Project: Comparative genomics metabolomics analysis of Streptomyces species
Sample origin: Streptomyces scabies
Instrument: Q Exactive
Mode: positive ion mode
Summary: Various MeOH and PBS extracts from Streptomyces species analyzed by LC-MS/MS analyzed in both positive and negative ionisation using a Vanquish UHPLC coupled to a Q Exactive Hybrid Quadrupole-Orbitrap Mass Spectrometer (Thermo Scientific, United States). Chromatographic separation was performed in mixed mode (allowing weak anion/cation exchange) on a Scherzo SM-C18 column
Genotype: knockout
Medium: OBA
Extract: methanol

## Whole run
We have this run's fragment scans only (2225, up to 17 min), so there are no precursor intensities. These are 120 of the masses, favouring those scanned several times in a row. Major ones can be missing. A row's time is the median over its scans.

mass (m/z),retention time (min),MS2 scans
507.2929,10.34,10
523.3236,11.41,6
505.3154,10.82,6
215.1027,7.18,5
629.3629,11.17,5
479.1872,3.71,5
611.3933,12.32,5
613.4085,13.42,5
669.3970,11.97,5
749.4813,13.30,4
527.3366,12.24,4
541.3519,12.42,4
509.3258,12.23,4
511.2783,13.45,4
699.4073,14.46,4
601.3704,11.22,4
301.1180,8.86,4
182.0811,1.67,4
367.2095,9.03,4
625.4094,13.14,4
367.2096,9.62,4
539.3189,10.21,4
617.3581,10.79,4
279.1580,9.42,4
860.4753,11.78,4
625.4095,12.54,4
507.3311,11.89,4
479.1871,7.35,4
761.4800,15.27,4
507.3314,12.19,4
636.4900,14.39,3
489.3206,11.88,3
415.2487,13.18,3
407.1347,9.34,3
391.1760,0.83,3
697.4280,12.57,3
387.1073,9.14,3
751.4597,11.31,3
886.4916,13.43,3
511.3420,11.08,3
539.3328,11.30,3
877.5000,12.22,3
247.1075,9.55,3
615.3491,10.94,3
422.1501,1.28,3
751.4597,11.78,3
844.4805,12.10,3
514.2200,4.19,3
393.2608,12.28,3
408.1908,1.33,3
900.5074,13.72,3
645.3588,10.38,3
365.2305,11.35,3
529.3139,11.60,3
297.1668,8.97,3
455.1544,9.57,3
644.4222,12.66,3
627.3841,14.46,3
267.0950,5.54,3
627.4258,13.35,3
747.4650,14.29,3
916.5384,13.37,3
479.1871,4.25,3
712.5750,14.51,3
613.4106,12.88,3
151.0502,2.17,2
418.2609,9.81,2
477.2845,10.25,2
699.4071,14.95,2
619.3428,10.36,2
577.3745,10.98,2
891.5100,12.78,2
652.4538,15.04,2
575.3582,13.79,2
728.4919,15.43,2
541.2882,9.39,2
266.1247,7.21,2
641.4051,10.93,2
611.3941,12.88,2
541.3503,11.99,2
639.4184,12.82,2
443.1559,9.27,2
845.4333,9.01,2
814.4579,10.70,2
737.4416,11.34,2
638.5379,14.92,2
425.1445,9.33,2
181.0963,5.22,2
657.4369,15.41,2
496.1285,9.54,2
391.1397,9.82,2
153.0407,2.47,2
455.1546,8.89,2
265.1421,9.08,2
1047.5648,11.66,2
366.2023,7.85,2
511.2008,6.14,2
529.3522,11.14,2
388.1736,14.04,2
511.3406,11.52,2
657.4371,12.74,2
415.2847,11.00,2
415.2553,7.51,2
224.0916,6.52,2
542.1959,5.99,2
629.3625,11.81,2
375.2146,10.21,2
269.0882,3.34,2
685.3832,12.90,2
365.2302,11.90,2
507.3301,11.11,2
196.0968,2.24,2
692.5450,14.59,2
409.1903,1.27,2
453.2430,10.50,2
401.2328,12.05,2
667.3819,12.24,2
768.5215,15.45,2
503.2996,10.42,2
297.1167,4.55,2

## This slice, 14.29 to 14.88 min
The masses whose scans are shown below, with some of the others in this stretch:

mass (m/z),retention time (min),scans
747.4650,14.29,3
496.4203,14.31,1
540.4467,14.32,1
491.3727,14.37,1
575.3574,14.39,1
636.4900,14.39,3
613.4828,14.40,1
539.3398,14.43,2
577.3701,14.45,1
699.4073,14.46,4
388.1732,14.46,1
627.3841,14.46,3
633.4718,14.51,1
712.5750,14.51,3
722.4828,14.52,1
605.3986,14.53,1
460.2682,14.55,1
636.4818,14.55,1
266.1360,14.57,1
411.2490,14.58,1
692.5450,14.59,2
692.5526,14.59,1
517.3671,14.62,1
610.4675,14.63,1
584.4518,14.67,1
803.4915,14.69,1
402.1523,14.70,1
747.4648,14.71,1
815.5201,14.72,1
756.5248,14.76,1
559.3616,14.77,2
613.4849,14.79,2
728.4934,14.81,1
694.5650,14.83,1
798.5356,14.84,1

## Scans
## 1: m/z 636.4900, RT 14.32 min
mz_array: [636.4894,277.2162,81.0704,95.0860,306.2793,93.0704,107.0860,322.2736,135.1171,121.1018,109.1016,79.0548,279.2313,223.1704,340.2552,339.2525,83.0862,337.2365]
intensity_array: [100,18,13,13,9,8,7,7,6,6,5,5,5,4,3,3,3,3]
Small ions: 135.1171 C10H15+, 121.1018 C9H13+, 109.1016 C8H13+, 107.0860 C8H11+, 95.0860 C7H11+, 93.0704 C7H9+, 81.0704 C6H9+, 79.0548 C6H7+.

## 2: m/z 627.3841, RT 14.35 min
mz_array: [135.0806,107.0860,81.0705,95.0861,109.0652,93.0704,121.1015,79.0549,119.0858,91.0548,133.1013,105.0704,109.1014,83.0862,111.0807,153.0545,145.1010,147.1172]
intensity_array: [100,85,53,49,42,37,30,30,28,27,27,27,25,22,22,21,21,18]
Small ions: 153.0545 C8H9O3+, 147.1172 C11H15+, 145.1010 C11H13+, 135.0806 C9H11O+, 133.1013 C10H13+, 121.1015 C9H13+, 119.0858 C9H11+, 111.0807 C7H11O+, 109.1014 C8H13+, 109.0652 C7H9O+, 107.0860 C8H11+, 105.0704 C8H9+, 95.0861 C7H11+, 93.0704 C7H9+, 91.0548 C7H7+. Possible markers: 91.0548 (benzyl or tropylium).

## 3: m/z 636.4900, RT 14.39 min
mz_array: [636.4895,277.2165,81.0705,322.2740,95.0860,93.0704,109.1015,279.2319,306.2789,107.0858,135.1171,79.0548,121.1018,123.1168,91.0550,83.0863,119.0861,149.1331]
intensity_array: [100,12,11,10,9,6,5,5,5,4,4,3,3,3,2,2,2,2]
Small ions: 149.1331 C11H17+, 135.1171 C10H15+, 123.1168 C9H15+, 121.1018 C9H13+, 119.0861 C9H11+, 109.1015 C8H13+, 107.0858 C8H11+, 95.0860 C7H11+, 93.0704 C7H9+, 79.0548 C6H7+.

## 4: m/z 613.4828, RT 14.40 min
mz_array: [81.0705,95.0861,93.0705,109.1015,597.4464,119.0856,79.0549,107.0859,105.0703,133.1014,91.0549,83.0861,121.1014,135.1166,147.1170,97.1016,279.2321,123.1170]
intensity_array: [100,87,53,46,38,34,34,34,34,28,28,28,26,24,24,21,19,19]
C39H65O5+; most likely C39H64O5 as [M+H]+. No structure assigned. (p = 0.92). Class: Glycerolipids.
Peak assignments:
- m/z 79.0549 C6H7+
- m/z 81.0705 C6H9+
- m/z 83.0861 C6H11+
- m/z 91.0549 C7H7+
- m/z 93.0705 C7H9+
- m/z 95.0861 C7H11+
- m/z 97.1016 C7H13+
- m/z 105.0703 C8H9+
- m/z 107.0859 C8H11+
- m/z 109.1015 C8H13+
- m/z 119.0856 C9H11+
- m/z 121.1014 C9H13+
- m/z 123.1170 C9H15+
- m/z 133.1014 C10H13+
- m/z 135.1166 C10H15+
- m/z 147.1170 C11H15+
- m/z 279.2321 C18H31O2+

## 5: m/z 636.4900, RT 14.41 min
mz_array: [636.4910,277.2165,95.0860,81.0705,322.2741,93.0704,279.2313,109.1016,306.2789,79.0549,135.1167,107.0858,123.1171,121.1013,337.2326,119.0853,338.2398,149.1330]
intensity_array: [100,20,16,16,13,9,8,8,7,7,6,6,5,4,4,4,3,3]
Small ions: 149.1330 C11H17+, 135.1167 C10H15+, 123.1171 C9H15+, 121.1013 C9H13+, 119.0853 C9H11+, 109.1016 C8H13+, 107.0858 C8H11+, 95.0860 C7H11+, 93.0704 C7H9+.

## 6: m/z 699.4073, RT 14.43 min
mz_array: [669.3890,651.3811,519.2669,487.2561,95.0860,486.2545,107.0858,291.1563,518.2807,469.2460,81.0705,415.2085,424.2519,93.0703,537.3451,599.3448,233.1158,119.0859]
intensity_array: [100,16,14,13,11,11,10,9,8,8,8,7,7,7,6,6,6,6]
Best ion formula, uncertain: C38H60NaO10+. A better scan would help confirm this.

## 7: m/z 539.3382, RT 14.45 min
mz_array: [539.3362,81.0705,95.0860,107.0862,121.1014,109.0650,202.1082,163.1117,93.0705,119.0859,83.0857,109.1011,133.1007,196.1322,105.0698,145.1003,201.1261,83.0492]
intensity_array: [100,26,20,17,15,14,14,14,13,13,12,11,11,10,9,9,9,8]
Best ion formula, uncertain: C33H47O6+. (p = 0.79).
Peak assignments:
- m/z 81.0705 C6H9+
- m/z 83.0492 C5H7O+
- m/z 83.0857 C6H11+
- m/z 93.0705 C7H9+
- m/z 95.0860 C7H11+
- m/z 105.0698 C8H9+
- m/z 107.0862 C8H11+
- m/z 109.0650 C7H9O+
- m/z 109.1011 C8H13+
- m/z 119.0859 C9H11+
- m/z 121.1014 C9H13+
- m/z 133.1007 C10H13+
- m/z 163.1117 C11H15O+
- m/z 539.3362 precursor

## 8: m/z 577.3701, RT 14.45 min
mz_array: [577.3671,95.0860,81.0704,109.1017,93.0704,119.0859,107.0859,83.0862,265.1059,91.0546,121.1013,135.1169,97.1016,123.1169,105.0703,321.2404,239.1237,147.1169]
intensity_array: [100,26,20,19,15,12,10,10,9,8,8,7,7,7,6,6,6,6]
Small ions: 147.1169 C11H15+, 135.1169 C10H15+, 123.1169 C9H15+, 121.1013 C9H13+, 119.0859 C9H11+, 109.1017 C8H13+, 107.0859 C8H11+, 105.0703 C8H9+, 97.1016 C7H13+, 95.0860 C7H11+, 93.0704 C7H9+, 91.0546 C7H7+, 81.0704 C6H9+. Possible markers: 91.0546 (benzyl or tropylium).

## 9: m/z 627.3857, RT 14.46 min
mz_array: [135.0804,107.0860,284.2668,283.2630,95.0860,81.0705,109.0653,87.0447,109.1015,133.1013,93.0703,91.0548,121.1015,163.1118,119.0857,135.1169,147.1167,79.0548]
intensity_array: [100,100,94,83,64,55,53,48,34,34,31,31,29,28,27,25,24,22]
Small ions: 163.1118 C11H15O+, 147.1167 C11H15+, 135.1169 C10H15+, 135.0804 C9H11O+, 133.1013 C10H13+, 121.1015 C9H13+, 119.0857 C9H11+, 109.1015 C8H13+, 109.0653 C7H9O+, 107.0860 C8H11+, 95.0860 C7H11+, 93.0703 C7H9+, 91.0548 C7H7+, 87.0447 C4H7O2+, 79.0548 C6H7+. Possible markers: 91.0548 (benzyl or tropylium).

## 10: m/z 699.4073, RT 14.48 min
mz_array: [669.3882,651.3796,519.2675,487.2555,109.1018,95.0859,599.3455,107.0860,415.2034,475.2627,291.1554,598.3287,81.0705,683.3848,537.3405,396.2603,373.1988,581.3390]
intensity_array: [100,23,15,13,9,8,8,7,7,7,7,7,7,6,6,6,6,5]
Best ion formula, uncertain: C38H60NaO10+. A better scan would help confirm this.

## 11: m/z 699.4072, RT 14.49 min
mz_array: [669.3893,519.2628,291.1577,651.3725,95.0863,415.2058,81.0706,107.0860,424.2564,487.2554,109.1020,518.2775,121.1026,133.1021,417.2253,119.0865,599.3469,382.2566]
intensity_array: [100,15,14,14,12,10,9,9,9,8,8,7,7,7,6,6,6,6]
Best ion formula, uncertain: C38H60NaO10+. A better scan would help confirm this.

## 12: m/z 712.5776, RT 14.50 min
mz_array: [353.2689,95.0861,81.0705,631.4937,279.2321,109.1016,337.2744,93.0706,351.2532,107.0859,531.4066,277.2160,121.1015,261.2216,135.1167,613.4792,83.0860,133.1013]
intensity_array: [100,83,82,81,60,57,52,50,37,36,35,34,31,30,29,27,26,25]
Small ions: 135.1167 C10H15+, 133.1013 C10H13+, 121.1015 C9H13+, 109.1016 C8H13+, 107.0859 C8H11+, 95.0861 C7H11+, 83.0860 C6H11+.

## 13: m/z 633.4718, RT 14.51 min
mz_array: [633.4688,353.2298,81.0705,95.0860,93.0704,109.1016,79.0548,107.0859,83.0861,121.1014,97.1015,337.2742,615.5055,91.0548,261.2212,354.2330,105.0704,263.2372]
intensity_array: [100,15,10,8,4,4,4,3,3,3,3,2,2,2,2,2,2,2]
Small ions: 121.1014 C9H13+, 109.1016 C8H13+, 107.0859 C8H11+, 105.0704 C8H9+, 97.1015 C7H13+, 95.0860 C7H11+, 93.0704 C7H9+, 91.0548 C7H7+, 83.0861 C6H11+, 79.0548 C6H7+. Possible markers: 91.0548 (benzyl or tropylium).

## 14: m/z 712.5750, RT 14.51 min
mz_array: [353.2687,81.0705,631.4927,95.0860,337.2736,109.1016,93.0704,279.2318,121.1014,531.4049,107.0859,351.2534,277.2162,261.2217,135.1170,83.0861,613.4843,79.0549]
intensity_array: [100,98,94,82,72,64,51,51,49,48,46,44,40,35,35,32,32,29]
Small ions: 135.1170 C10H15+, 121.1014 C9H13+, 109.1016 C8H13+, 107.0859 C8H11+, 95.0860 C7H11+, 93.0704 C7H9+, 83.0861 C6H11+, 81.0705 C6H9+.

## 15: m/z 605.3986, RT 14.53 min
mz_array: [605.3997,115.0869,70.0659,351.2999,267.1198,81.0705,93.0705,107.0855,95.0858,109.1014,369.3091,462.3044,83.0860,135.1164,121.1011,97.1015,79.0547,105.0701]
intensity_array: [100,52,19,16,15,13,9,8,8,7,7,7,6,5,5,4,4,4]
Small ions: 121.1011 C9H13+, 115.0869 C5H11N2O+, 109.1014 C8H13+, 107.0855 C8H11+, 105.0701 C8H9+, 97.1015 C7H13+, 95.0858 C7H11+, 83.0860 C6H11+, 79.0547 C6H7+.

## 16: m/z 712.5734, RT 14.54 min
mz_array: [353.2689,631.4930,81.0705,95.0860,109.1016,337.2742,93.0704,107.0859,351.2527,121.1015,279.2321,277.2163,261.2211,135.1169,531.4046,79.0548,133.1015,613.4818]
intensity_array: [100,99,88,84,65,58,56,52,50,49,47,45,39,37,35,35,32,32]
Small ions: 135.1169 C10H15+, 133.1015 C10H13+, 121.1015 C9H13+, 109.1016 C8H13+, 107.0859 C8H11+, 95.0860 C7H11+, 93.0704 C7H9+, 79.0548 C6H7+.

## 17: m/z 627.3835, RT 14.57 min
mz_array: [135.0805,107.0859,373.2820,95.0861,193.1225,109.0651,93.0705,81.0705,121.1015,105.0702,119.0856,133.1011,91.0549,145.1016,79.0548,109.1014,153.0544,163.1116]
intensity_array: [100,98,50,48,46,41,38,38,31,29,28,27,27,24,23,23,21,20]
Small ions: 163.1116 C11H15O+, 153.0544 C8H9O3+, 145.1016 C11H13+, 135.0805 C9H11O+, 133.1011 C10H13+, 121.1015 C9H13+, 119.0856 C9H11+, 109.1014 C8H13+, 109.0651 C7H9O+, 107.0859 C8H11+, 105.0702 C8H9+, 95.0861 C7H11+.

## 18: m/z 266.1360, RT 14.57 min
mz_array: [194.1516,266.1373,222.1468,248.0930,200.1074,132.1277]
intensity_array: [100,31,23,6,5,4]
C12H21NNaO4+; most likely C12H21NO4 as [M+Na]+. No structure assigned. (p = 0.74). Class: Carboxylic acids and derivatives.
Peak assignments:
- m/z 194.1516 C10H21NNaO+ (C2O3 lost)
- m/z 222.1468 C11H21NNaO2+ (CO2 lost)
- m/z 266.1373 precursor

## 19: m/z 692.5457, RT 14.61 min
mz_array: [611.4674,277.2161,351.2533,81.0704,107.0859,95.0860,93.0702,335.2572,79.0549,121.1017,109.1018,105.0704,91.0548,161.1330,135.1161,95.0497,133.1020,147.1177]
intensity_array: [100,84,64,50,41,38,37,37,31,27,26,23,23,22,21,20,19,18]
Best ion formula, uncertain: C39H75NNaO7+. Another ion of the same compound would help confirm this. (p = 0.59).
Peak assignments:
- m/z 79.0549 C6H7+
- m/z 81.0704 C6H9+
- m/z 91.0548 C7H7+
- m/z 93.0702 C7H9+
- m/z 95.0497 C6H7O+
- m/z 95.0860 C7H11+
- m/z 105.0704 C8H9+
- m/z 107.0859 C8H11+
- m/z 109.1018 C8H13+
- m/z 121.1017 C9H13+
- m/z 133.1020 C10H13+
- m/z 135.1161 C10H15+
- m/z 147.1177 C11H15+
- m/z 161.1330 C12H17+
- m/z 277.2161 C18H29O2+
- m/z 351.2533 C21H35O4+

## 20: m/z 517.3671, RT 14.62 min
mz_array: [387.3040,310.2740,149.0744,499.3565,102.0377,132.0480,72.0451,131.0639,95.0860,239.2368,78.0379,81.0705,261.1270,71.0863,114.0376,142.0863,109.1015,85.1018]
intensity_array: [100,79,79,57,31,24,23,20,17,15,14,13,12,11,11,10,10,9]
C27H53N2O5S+; most likely C27H52N2O5S as [M+H]+. No structure assigned. (p = 0.97). Class: Fatty Acyls.
Peak assignments:
- m/z 71.0863 C5H11+
- m/z 72.0451 C3H6NO+
- m/z 78.0379 C2H8NS+
- m/z 81.0705 C6H9+
- m/z 85.1018 C6H13+
- m/z 95.0860 C7H11+
- m/z 102.0377 C4H8NS+
- m/z 109.1015 C8H13+
- m/z 114.0376 C5H8NS+
- m/z 131.0639 C5H11N2S+
- m/z 132.0480 C5H10NOS+
- m/z 142.0863 C7H12NO2+
- m/z 149.0744 C5H13N2OS+
- m/z 239.2368 C16H31O+
- m/z 310.2740 C19H36NO2+
- m/z 387.3040 C21H43N2O2S+
- m/z 499.3565 C27H51N2O4S+ (H2O lost)
Candidates for C27H52N2O5S [M+H]+, with the chance of each:
- 0.14 CCCCCCCCCCCCCCCC(=O)SCCNC(=O)CCNC(=O)C(O)C(C)(C)CO (in silico)
- 0.03 CC(C)CCCCCCCCCCCCC(=O)SCCNC(=O)CCNC(=O)C(O)C(C)(C)CO (in silico)
- 0.83 not listed

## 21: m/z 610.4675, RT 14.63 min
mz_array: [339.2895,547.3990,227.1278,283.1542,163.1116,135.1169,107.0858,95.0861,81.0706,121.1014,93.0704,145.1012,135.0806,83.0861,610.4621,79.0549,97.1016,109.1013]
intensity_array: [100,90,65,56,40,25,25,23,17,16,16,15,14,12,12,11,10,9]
Best ion formula, uncertain: C35H64NO7+. (p = 0.82).
Peak assignments:
- m/z 79.0549 C6H7+
- m/z 81.0706 C6H9+
- m/z 83.0861 C6H11+
- m/z 93.0704 C7H9+
- m/z 95.0861 C7H11+
- m/z 97.1016 C7H13+
- m/z 107.0858 C8H11+
- m/z 109.1013 C8H13+
- m/z 121.1014 C9H13+
- m/z 135.0806 C9H11O+
- m/z 135.1169 C10H15+
- m/z 145.1012 C11H13+
- m/z 163.1116 C11H15O+
- m/z 227.1278 C12H19O4+
- m/z 283.1542 C15H23O5+
- m/z 339.2895 C21H39O3+
- m/z 547.3990 C33H55O6+
- m/z 610.4621 precursor

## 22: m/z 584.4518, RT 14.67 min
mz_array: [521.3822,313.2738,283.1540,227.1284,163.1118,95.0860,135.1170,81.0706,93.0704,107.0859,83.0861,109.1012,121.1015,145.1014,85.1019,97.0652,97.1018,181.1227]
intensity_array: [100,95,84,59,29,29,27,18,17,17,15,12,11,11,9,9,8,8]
Best ion formula, uncertain: C33H62NO7+. (p = 0.68).
Peak assignments:
- m/z 81.0706 C6H9+
- m/z 83.0861 C6H11+
- m/z 85.1019 C6H13+
- m/z 93.0704 C7H9+
- m/z 95.0860 C7H11+
- m/z 97.0652 C6H9O+
- m/z 97.1018 C7H13+
- m/z 107.0859 C8H11+
- m/z 109.1012 C8H13+
- m/z 121.1015 C9H13+
- m/z 135.1170 C10H15+
- m/z 145.1014 C11H13+
- m/z 163.1118 C11H15O+
- m/z 181.1227 C11H17O2+
- m/z 227.1284 C12H19O4+
- m/z 283.1540 C15H23O5+
- m/z 313.2738 C19H37O3+

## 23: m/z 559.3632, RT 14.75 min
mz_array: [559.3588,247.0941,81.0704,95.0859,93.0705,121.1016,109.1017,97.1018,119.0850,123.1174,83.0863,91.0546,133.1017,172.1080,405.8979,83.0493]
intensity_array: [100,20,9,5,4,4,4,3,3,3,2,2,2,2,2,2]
Small ions: 172.1080 C7H14N3O2+, 133.1017 C10H13+, 123.1174 C9H15+, 121.1016 C9H13+, 109.1017 C8H13+, 97.1018 C7H13+, 95.0859 C7H11+, 93.0705 C7H9+, 91.0546 C7H7+, 83.0493 C5H7O+, 81.0704 C6H9+.

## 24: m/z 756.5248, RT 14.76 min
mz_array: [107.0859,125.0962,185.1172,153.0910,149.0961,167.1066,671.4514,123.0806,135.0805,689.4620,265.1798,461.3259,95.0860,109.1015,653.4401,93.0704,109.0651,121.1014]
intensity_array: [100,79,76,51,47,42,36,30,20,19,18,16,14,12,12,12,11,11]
C41H74NO11+; most likely C41H70O11 as [M+NH4]+. No structure assigned. (p = 1.00).
Peak assignments:
- m/z 93.0704 C7H9+
- m/z 95.0860 C7H11+
- m/z 107.0859 C8H11+
- m/z 109.0651 C7H9O+
- m/z 109.1015 C8H13+
- m/z 121.1014 C9H13+
- m/z 123.0806 C8H11O+
- m/z 125.0962 C8H13O+
- m/z 135.0805 C9H11O+
- m/z 149.0961 C10H13O+
- m/z 153.0910 C9H13O2+
- m/z 167.1066 C10H15O2+
- m/z 185.1172 C10H17O3+
- m/z 265.1798 C16H25O3+
- m/z 461.3259 C28H45O5+
- m/z 653.4401 C40H61O7+
- m/z 671.4514 C40H63O8+
- m/z 689.4620 C40H65O9+
Candidates for C41H70O11 [M+NH4]+, with the chance of each:
- 0.08 COC1CC(CC2CCC(C)C(C(C)C(=O)O)O2)OC2(OC(C)(C3CCC(C)(C4OC(C5OC(CO)(OC)C(C)CC5C)CC4C)O3)CC2C)C1C
- 0.04 COCC1(O)OC(C2CC(C)C(C3(C)CCC(C4(C)CC(C)C5(OC(CC6CCC(C)C(C(C)C(=O)O)O6)CC(OC)C5C)O4)O3)O2)C(C)CC1C
- 0.04 COC(=O)C(C)C1OC(CC2CC(OC)C(C)C3(O2)OC(C)(C2CCC(C)(C4OC(C5OC(O)(CO)C(C)CC5C)CC4C)O2)CC3C)CCC1C (in silico)
- 0.04 COC1CC(CC(O)CCC(C)C=C(C)C(=O)O)OC2(OC(C)(C3CCC(C)(C4OC(C5OC(OC)(OC)C(C)CC5C)CC4C)O3)CC2C)C1C
- 0.80 not listed

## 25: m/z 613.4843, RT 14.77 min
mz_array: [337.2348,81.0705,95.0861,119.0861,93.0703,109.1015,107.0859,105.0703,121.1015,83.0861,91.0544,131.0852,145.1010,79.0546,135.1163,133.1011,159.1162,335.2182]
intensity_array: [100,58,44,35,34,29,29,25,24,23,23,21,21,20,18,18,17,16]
Small ions: 145.1010 C11H13+, 133.1011 C10H13+, 121.1015 C9H13+, 119.0861 C9H11+, 109.1015 C8H13+, 107.0859 C8H11+, 105.0703 C8H9+, 95.0861 C7H11+, 93.0703 C7H9+, 91.0544 C7H7+, 83.0861 C6H11+, 79.0546 C6H7+. Possible markers: 91.0544 (benzyl or tropylium).

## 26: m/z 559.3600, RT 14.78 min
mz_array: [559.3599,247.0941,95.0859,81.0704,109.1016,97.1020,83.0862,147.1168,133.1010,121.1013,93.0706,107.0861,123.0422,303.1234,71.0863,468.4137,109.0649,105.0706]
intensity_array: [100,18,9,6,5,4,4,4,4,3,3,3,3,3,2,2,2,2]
Candidate ion formulas, none certain: C31H52NaO7+ 0.59. Top candidate: [M+Na]+ of C31H52O7. Under C31H52NaO7+: fragment formulas: 303.1234 C17H19O5+, 247.0941 C12H16NaO4+, 147.1168 C11H15+, 133.1010 C10H13+, 123.0422 C5H8NaO2+, 121.1013 C9H13+, 109.1016 C8H13+, 109.0649 C7H9O+, 107.0861 C8H11+, 105.0706 C8H9+, 97.1020 C7H13+, 95.0859 C7H11+, 93.0706 C7H9+, 83.0862 C6H11+, 81.0704 C6H9+, 71.0863 C5H11+.

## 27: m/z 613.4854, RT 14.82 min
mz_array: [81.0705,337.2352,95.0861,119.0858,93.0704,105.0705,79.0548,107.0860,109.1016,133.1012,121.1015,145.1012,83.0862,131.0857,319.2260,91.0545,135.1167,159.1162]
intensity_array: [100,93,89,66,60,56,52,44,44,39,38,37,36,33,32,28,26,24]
Small ions: 145.1012 C11H13+, 135.1167 C10H15+, 133.1012 C10H13+, 131.0857 C10H11+, 121.1015 C9H13+, 119.0858 C9H11+, 109.1016 C8H13+, 107.0860 C8H11+, 105.0705 C8H9+, 95.0861 C7H11+, 93.0704 C7H9+, 91.0545 C7H7+, 79.0548 C6H7+. Possible markers: 91.0545 (benzyl or tropylium).

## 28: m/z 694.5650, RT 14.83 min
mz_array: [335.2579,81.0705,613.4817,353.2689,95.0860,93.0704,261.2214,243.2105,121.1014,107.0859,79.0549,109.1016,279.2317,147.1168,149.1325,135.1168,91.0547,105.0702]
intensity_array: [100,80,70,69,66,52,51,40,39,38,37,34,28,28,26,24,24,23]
Small ions: 149.1325 C11H17+, 147.1168 C11H15+, 135.1168 C10H15+, 121.1014 C9H13+, 109.1016 C8H13+, 107.0859 C8H11+, 105.0702 C8H9+, 95.0860 C7H11+, 93.0704 C7H9+, 91.0547 C7H7+. Possible markers: 91.0547 (benzyl or tropylium).

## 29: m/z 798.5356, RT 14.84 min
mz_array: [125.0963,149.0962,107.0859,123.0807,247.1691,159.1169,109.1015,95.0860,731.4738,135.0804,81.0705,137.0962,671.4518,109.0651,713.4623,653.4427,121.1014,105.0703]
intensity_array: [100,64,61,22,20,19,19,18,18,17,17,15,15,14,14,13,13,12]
[M+NH4]+ of C43H72O12; a weak lead is COC(=O)C(C)C1OC(CC2CC(OC)C(C)C3(O2)OC(C)(C2CCC(C)(C4OC(C5OC(O)(COC(C)=O)C(C)CC5C)CC4C)O2)CC3C)CCC1C or something close to it. (p = 0.51).
Peak assignments:
- m/z 81.0705 C6H9+
- m/z 95.0860 C7H11+
- m/z 105.0703 C8H9+
- m/z 107.0859 C8H11+
- m/z 109.0651 C7H9O+
- m/z 109.1015 C8H13+
- m/z 121.1014 C9H13+
- m/z 123.0807 C8H11O+
- m/z 125.0963 C8H13O+
- m/z 135.0804 C9H11O+
- m/z 137.0962 C9H13O+
- m/z 149.0962 C10H13O+
- m/z 159.1169 C12H15+
- m/z 247.1691 C16H23O2+
- m/z 653.4427 C40H61O7+
- m/z 671.4518 C40H63O8+
- m/z 713.4623 C42H65O9+
- m/z 731.4738 C42H67O10+
Candidates for C43H72O12 [M+NH4]+, with the chance of each:
- 0.27 COC(=O)C(C)C1OC(CC2CC(OC)C(C)C3(O2)OC(C)(C2CCC(C)(C4OC(C5OC(O)(COC(C)=O)C(C)CC5C)CC4C)O2)CC3C)CCC1C
- 0.03 COC1CC(CC2CCC(C)C(C(C)C(=O)O)O2)OC2(OC(C)(C3CCC(C)(C4OC(C5OC(COC(C)=O)(OC)C(C)CC5C)CC4C)O3)CC2C)C1C (in silico)
- 0.70 not listed

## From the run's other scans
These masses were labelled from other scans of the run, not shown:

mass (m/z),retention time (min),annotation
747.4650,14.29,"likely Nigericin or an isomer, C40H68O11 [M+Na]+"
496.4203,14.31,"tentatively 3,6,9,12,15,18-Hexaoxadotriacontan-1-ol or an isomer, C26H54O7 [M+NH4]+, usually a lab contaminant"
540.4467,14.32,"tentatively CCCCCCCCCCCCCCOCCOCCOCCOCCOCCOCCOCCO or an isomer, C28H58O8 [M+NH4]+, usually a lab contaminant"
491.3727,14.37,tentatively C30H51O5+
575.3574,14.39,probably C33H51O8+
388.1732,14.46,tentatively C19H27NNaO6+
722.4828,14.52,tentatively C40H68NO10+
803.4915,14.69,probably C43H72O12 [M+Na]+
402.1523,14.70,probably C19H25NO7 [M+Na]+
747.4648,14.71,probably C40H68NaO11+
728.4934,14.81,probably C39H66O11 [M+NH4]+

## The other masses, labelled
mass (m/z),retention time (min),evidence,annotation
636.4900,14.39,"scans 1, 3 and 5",not assigned
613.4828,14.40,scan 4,probably C39H64O5 [M+H]+
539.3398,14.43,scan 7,tentatively C33H47O6+
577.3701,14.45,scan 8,not assigned
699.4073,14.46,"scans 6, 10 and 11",tentatively C38H60NaO10+
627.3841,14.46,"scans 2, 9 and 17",not assigned
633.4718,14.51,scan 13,not assigned
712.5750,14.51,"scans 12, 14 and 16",not assigned
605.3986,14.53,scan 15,not assigned
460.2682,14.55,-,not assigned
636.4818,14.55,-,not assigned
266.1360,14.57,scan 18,probably C12H21NO4 [M+Na]+
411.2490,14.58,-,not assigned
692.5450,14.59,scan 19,tentatively C39H75NNaO7+
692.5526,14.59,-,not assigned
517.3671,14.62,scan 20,probably C27H52N2O5S [M+H]+
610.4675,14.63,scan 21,tentatively C35H64NO7+
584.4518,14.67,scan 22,tentatively C33H62NO7+
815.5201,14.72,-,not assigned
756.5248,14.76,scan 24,probably C41H70O11 [M+NH4]+
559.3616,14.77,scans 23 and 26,not assigned
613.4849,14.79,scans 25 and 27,not assigned
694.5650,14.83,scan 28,not assigned
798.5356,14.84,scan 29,"tentatively COC(=O)C(C)C1OC(CC2CC(OC)C(C)C3(O2)OC(C)(C2CCC(C)(C4OC(C5OC(O)(COC(C)=O)C(C)CC5C)CC4C)O2)CC3C)CCC1C or an isomer, C43H72O12 [M+NH4]+"